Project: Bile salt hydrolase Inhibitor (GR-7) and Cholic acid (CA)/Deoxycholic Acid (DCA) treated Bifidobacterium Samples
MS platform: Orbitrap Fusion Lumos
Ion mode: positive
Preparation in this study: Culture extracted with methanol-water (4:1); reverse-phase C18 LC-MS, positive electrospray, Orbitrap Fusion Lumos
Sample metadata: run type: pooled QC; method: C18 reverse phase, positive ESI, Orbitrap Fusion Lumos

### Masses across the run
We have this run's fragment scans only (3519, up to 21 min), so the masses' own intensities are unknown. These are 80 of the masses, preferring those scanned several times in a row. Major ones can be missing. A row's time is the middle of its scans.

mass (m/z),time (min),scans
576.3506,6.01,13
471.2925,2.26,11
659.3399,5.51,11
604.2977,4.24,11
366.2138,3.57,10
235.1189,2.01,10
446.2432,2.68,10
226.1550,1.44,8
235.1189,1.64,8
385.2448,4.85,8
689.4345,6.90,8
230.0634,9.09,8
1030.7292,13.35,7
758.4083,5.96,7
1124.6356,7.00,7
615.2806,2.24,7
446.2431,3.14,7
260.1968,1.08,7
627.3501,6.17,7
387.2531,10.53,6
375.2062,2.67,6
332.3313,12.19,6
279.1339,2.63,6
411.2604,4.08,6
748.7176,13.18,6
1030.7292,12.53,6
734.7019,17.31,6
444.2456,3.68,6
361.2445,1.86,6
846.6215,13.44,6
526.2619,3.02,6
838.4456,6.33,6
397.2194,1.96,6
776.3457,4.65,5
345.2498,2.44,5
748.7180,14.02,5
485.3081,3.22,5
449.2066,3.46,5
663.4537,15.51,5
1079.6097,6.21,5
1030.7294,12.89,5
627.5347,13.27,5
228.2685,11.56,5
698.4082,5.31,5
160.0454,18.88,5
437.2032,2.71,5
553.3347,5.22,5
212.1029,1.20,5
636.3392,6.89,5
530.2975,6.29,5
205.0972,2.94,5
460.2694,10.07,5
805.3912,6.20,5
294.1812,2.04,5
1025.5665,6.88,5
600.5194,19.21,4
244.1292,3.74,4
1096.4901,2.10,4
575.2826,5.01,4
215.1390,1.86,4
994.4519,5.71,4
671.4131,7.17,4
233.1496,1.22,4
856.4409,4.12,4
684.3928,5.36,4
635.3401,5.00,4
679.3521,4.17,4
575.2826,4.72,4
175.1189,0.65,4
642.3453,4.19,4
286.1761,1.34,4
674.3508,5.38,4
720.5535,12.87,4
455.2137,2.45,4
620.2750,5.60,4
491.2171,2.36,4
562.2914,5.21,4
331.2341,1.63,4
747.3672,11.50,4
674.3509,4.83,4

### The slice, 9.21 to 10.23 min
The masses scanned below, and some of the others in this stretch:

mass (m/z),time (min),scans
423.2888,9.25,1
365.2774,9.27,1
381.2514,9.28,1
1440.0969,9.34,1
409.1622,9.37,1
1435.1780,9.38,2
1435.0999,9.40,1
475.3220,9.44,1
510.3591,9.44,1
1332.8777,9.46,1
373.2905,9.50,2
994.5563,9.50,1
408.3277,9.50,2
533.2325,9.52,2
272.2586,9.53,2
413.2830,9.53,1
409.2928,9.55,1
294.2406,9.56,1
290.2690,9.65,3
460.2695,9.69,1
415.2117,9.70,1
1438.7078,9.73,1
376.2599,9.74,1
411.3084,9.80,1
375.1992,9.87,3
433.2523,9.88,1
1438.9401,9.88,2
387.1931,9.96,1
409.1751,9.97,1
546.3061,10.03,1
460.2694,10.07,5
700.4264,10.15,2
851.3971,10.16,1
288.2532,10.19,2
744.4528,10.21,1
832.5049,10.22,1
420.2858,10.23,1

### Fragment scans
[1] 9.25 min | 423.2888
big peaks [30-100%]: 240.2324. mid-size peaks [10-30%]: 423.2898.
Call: [M+H]+ of C20H42N2O5S; probably CCCCCCCCCCCC(=O)NCCC[N+](C)(C)CC(O)CS(=O)(=O)[O-] or a near isomer. (p = 0.76). Class: Fatty Acyls.
Annotated peaks:
m/z 240.2324 C15H30NO+ (loss of C5H13NO4S)
m/z 423.2898 C20H43N2O5S+ precursor

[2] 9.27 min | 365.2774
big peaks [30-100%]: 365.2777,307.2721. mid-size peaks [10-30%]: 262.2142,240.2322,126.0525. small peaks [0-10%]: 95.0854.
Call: Lauramidopropyl betaine, CCCCCCCCCCCC(=O)NCCC[N+](C)(C)CC(=O)[O-] or a close isomer (C19H38N2O3, [M+Na]+). (p = 0.94).
Annotated peaks:
m/z 126.0525 C4H9NNaO2+
m/z 240.2322 C15H30NO+ (loss of C4H8NNaO2)
m/z 262.2142 C15H29NNaO+ (loss of C4H9NO2)
m/z 307.2721 C17H36N2NaO+ (loss of C2H2O2)
m/z 365.2777 C19H38N2NaO3+ precursor

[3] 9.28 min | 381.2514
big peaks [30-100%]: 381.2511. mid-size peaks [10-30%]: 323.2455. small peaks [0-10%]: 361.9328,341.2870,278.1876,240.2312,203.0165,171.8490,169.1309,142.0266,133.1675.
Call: Appears at about the same time as scan 2, and together they fit one molecule, C19H38N2O3, as [M+Na]+ there and [M+K]+ here. So this ion is probably C19H38KN2O3+.

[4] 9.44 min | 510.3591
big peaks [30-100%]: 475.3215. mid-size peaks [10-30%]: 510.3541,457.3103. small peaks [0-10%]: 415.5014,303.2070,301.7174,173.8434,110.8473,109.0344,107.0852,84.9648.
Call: Losses from the precursor: H2O + NH3 to 475.3215. By mass alone: 107.0852 C8H11+. Candidate ion formulas, none certain: C32H48NO4+ 0.11. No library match.

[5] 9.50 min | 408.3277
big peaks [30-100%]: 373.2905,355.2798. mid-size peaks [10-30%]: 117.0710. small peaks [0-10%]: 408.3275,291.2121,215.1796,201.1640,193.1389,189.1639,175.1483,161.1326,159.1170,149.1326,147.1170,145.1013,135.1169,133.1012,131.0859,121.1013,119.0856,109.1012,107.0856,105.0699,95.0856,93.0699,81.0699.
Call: Losses from the precursor: H2O + NH3 to 373.2905. By mass alone: 161.1326 C12H17+, 147.1170 C11H15+, 135.1169 C10H15+, 133.1012 C10H13+, 121.1013 C9H13+, 119.0856 C9H11+, 107.0856 C8H11+, 105.0699 C8H9+, 95.0856 C7H11+, 93.0699 C7H9+, 81.0699 C6H9+. No confident formula. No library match.

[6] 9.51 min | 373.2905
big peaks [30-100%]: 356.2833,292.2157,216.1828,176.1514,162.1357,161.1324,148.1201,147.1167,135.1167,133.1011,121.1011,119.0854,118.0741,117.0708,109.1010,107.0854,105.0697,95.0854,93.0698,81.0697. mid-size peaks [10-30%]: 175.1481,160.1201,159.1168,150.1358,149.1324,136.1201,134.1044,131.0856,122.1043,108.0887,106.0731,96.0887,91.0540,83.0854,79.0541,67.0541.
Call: By mass alone: 161.1324 C12H17+, 159.1168 C12H15+, 149.1324 C11H17+, 147.1167 C11H15+, 135.1167 C10H15+, 133.1011 C10H13+, 131.0856 C10H11+, 121.1011 C9H13+, 119.0854 C9H11+, 109.1010 C8H13+, 107.0854 C8H11+, 105.0697 C8H9+, 95.0854 C7H11+, 93.0698 C7H9+, 91.0540 C7H7+, 83.0854 C6H11+, 81.0697 C6H9+, 79.0541 C6H7+, 67.0541 C5H7+. No confident formula. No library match.

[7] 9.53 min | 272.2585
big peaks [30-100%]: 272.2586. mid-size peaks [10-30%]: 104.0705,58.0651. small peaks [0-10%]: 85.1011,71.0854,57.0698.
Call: [M+H]+ of C16H33NO2; probably 2-(Dodecyldimethylammonio)acetate, CCCCCCCCCCCC[N+](C)(C)CC(=O)[O-] or a near isomer. (p = 0.82).
Annotated peaks:
m/z 57.0698 C4H9+
m/z 58.0651 C3H8N+
m/z 71.0854 C5H11+
m/z 85.1011 C6H13+ (loss of C10H21NO2)
m/z 104.0705 C4H10NO2+ (loss of C12H24)
m/z 272.2586 C16H34NO2+ precursor

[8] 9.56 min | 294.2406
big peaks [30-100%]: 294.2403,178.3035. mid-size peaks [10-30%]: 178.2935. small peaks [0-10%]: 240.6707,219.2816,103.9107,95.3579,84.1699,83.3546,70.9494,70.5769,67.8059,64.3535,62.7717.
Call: Comes out with scan 7, and the two masses fit one molecule, C16H33NO2, as [M+H]+ there and [M+Na]+ here. The ion is then C16H33NNaO2+.

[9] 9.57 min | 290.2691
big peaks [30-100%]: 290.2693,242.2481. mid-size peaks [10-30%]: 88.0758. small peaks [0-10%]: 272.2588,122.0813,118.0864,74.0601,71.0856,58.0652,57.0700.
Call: Likely formula C16H35NO3 ([M+H]+, ion C16H36NO3+). (p = 0.88). Class: Organonitrogen compounds.
Annotated peaks:
m/z 57.0700 C4H9+
m/z 58.0652 C3H8N+
m/z 71.0856 C5H11+
m/z 74.0601 C3H8NO+
m/z 88.0758 C4H10NO+
m/z 118.0864 C5H12NO2+ (loss of C11H24O)
m/z 122.0813 C4H12NO3+ (loss of C12H24)
m/z 242.2481 C15H32NO+ (loss of CH4O2)
m/z 272.2588 C16H34NO2+ (loss of H2O)
m/z 290.2693 C16H36NO3+ precursor
Ranked candidates for C16H35NO3 [M+H]+:
N,N-bis(2-hydroxyethyl)dodecan-1-amine oxide, CCCCCCCCCCCC[N+]([O-])(CCO)CCO (49%)
other (51%)

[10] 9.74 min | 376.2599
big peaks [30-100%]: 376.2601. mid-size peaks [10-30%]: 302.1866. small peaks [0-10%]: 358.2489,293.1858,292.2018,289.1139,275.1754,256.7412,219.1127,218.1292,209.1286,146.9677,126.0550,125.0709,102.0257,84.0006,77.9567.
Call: Tentatively CC(C)(C)C(=O)Nc1cc(NC(=O)C(C)(C)C)cc(NC(=O)C(C)(C)C)c1 (C21H33N3O3, [M+H]+). (p = 0.67).
Annotated peaks:
m/z 125.0709 C6H9N2O+
m/z 126.0550 C6H8NO2+
m/z 209.1286 C11H17N2O2+ (loss of C10H17NO)
m/z 218.1292 C12H16N3O+ (loss of C9H18O2)
m/z 219.1127 C12H15N2O2+ (loss of C9H19NO)
m/z 275.1754 C16H23N2O2+ (loss of C5H11NO)
m/z 292.2018 C16H26N3O2+ (loss of C5H8O)
m/z 293.1858 C16H25N2O3+ (loss of C5H9N)
m/z 302.1866 C17H24N3O2+ (loss of C4H10O)
m/z 358.2489 C21H32N3O2+ (loss of H2O)
m/z 376.2601 C21H34N3O3+ precursor
Ranked candidates for C21H33N3O3 [M+H]+:
CC(C)(C)C(=O)Nc1cc(NC(=O)C(C)(C)C)cc(NC(=O)C(C)(C)C)c1 (67%)
other (33%)

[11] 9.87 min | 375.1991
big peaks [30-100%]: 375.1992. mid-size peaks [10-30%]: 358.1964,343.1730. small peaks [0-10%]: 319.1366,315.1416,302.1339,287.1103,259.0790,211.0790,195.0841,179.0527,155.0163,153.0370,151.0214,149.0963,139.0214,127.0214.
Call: Probably not a sample metabolite as such: iron adduct ion, FeC18H38NOCl+. (p = 0.62)

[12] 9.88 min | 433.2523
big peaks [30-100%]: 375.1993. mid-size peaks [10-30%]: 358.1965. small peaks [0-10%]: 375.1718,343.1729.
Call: Candidate ion formulas, none certain: C24H37N2O3S+ 0.26. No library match.

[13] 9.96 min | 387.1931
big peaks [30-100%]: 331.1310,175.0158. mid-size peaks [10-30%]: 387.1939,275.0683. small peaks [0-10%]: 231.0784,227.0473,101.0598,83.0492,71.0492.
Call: Losses from the precursor: C4H8 to 331.1310. Candidate ion formulas, none certain: C19H32O6P+ 0.61; C24H28NaO3+ 0.10. Top candidate: [M+H]+ of C19H31O6P. Under C19H32O6P+: peaks explained: 331.1310 C15H24O6P+, 275.0683 C11H16O6P+, 231.0784 C10H16O4P+, 175.0158 C6H8O4P+, 83.0492 C5H7O+, 71.0492 C4H7O+. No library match.

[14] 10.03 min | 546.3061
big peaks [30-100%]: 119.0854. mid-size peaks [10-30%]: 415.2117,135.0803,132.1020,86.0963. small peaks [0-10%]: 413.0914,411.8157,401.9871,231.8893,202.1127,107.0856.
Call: Candidate ion formulas, none certain: C30H44NO8+ 0.80; C25H49NNaO8S+ 0.09. Under C30H44NO8+: fragment formulas: 415.2117 C24H31O6+, 135.0803 C9H11O+, 119.0854 C9H11+, 107.0856 C8H11+. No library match.

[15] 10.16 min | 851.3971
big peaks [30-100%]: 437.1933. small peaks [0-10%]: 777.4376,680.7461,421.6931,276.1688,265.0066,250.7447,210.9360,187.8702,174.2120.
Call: Best ion formula, uncertain: C48H60NaO12+. (p = 0.64).
Annotated peaks:
m/z 437.1933 C24H30NaO6+

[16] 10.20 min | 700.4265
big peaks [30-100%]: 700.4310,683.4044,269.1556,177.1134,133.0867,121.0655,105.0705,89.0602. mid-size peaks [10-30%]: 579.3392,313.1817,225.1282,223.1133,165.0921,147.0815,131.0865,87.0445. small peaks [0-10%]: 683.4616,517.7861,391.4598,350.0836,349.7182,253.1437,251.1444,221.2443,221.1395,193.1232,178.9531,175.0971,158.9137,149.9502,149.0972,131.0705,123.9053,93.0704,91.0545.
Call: By mass alone: 131.0705 C6H11O3+, 91.0545 C7H7+. No confident formula. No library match.

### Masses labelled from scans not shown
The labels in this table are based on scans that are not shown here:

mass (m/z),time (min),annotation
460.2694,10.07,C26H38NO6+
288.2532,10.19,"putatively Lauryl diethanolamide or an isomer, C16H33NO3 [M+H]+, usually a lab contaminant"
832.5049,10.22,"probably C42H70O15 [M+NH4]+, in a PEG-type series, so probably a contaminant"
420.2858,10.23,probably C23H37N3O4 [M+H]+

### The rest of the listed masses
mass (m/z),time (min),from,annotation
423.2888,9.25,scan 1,"likely CCCCCCCCCCCC(=O)NCCC[N+](C)(C)CC(O)CS(=O)(=O)[O-] or an isomer, C20H42N2O5S [M+H]+, usually a lab contaminant"
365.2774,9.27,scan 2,"Lauramidopropyl betaine or an isomer, C19H38N2O3 [M+Na]+, usually a lab contaminant"
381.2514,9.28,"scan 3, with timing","probably [M+K]+ of the molecule that gives 365.2774 (Lauramidopropyl betaine or an isomer), usually a lab contaminant"
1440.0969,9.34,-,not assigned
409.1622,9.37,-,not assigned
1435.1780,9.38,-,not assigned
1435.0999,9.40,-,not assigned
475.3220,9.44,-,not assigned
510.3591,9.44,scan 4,not assigned
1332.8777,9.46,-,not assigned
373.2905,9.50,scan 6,not assigned
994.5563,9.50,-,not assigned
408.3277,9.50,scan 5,not assigned
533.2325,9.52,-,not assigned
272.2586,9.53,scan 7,"likely 2-(Dodecyldimethylammonio)acetate or an isomer, C16H33NO2 [M+H]+, usually a lab contaminant"
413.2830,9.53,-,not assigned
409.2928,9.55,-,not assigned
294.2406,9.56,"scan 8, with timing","probably [M+Na]+ of the molecule that gives 272.2586 (likely 2-(Dodecyldimethylammonio)acetate or an isomer), usually a lab contaminant"
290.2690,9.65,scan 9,probably C16H35NO3 [M+H]+
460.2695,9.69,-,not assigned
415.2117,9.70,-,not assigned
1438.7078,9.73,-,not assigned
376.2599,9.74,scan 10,"tentatively CC(C)(C)C(=O)Nc1cc(NC(=O)C(C)(C)C)cc(NC(=O)C(C)(C)C)c1, C21H33N3O3 [M+H]+, usually a lab contaminant"
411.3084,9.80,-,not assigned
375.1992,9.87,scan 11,probably an iron adduct ion
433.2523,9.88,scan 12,not assigned
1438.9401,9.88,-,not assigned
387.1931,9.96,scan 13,not assigned
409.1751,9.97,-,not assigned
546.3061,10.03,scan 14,not assigned
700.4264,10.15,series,"likely an ethoxylated polymer, one of a series 44.026 Da apart in neutral mass"
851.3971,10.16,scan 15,tentatively C48H60NaO12+
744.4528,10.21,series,"likely an ethoxylated polymer, one of a series 44.026 Da apart in neutral mass"

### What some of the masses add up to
- At 9.27 min, 2 masses probably come from one molecule, Lauramidopropyl betaine or an isomer (C19H38N2O3), usually a lab contaminant: 365.2774 [M+Na]+ and 381.2514 [M+K]+.
- At 9.53 min, 2 masses probably come from one molecule, likely 2-(Dodecyldimethylammonio)acetate or an isomer (C16H33NO2), usually a lab contaminant: 272.2586 [M+H]+ and 294.2406 [M+Na]+.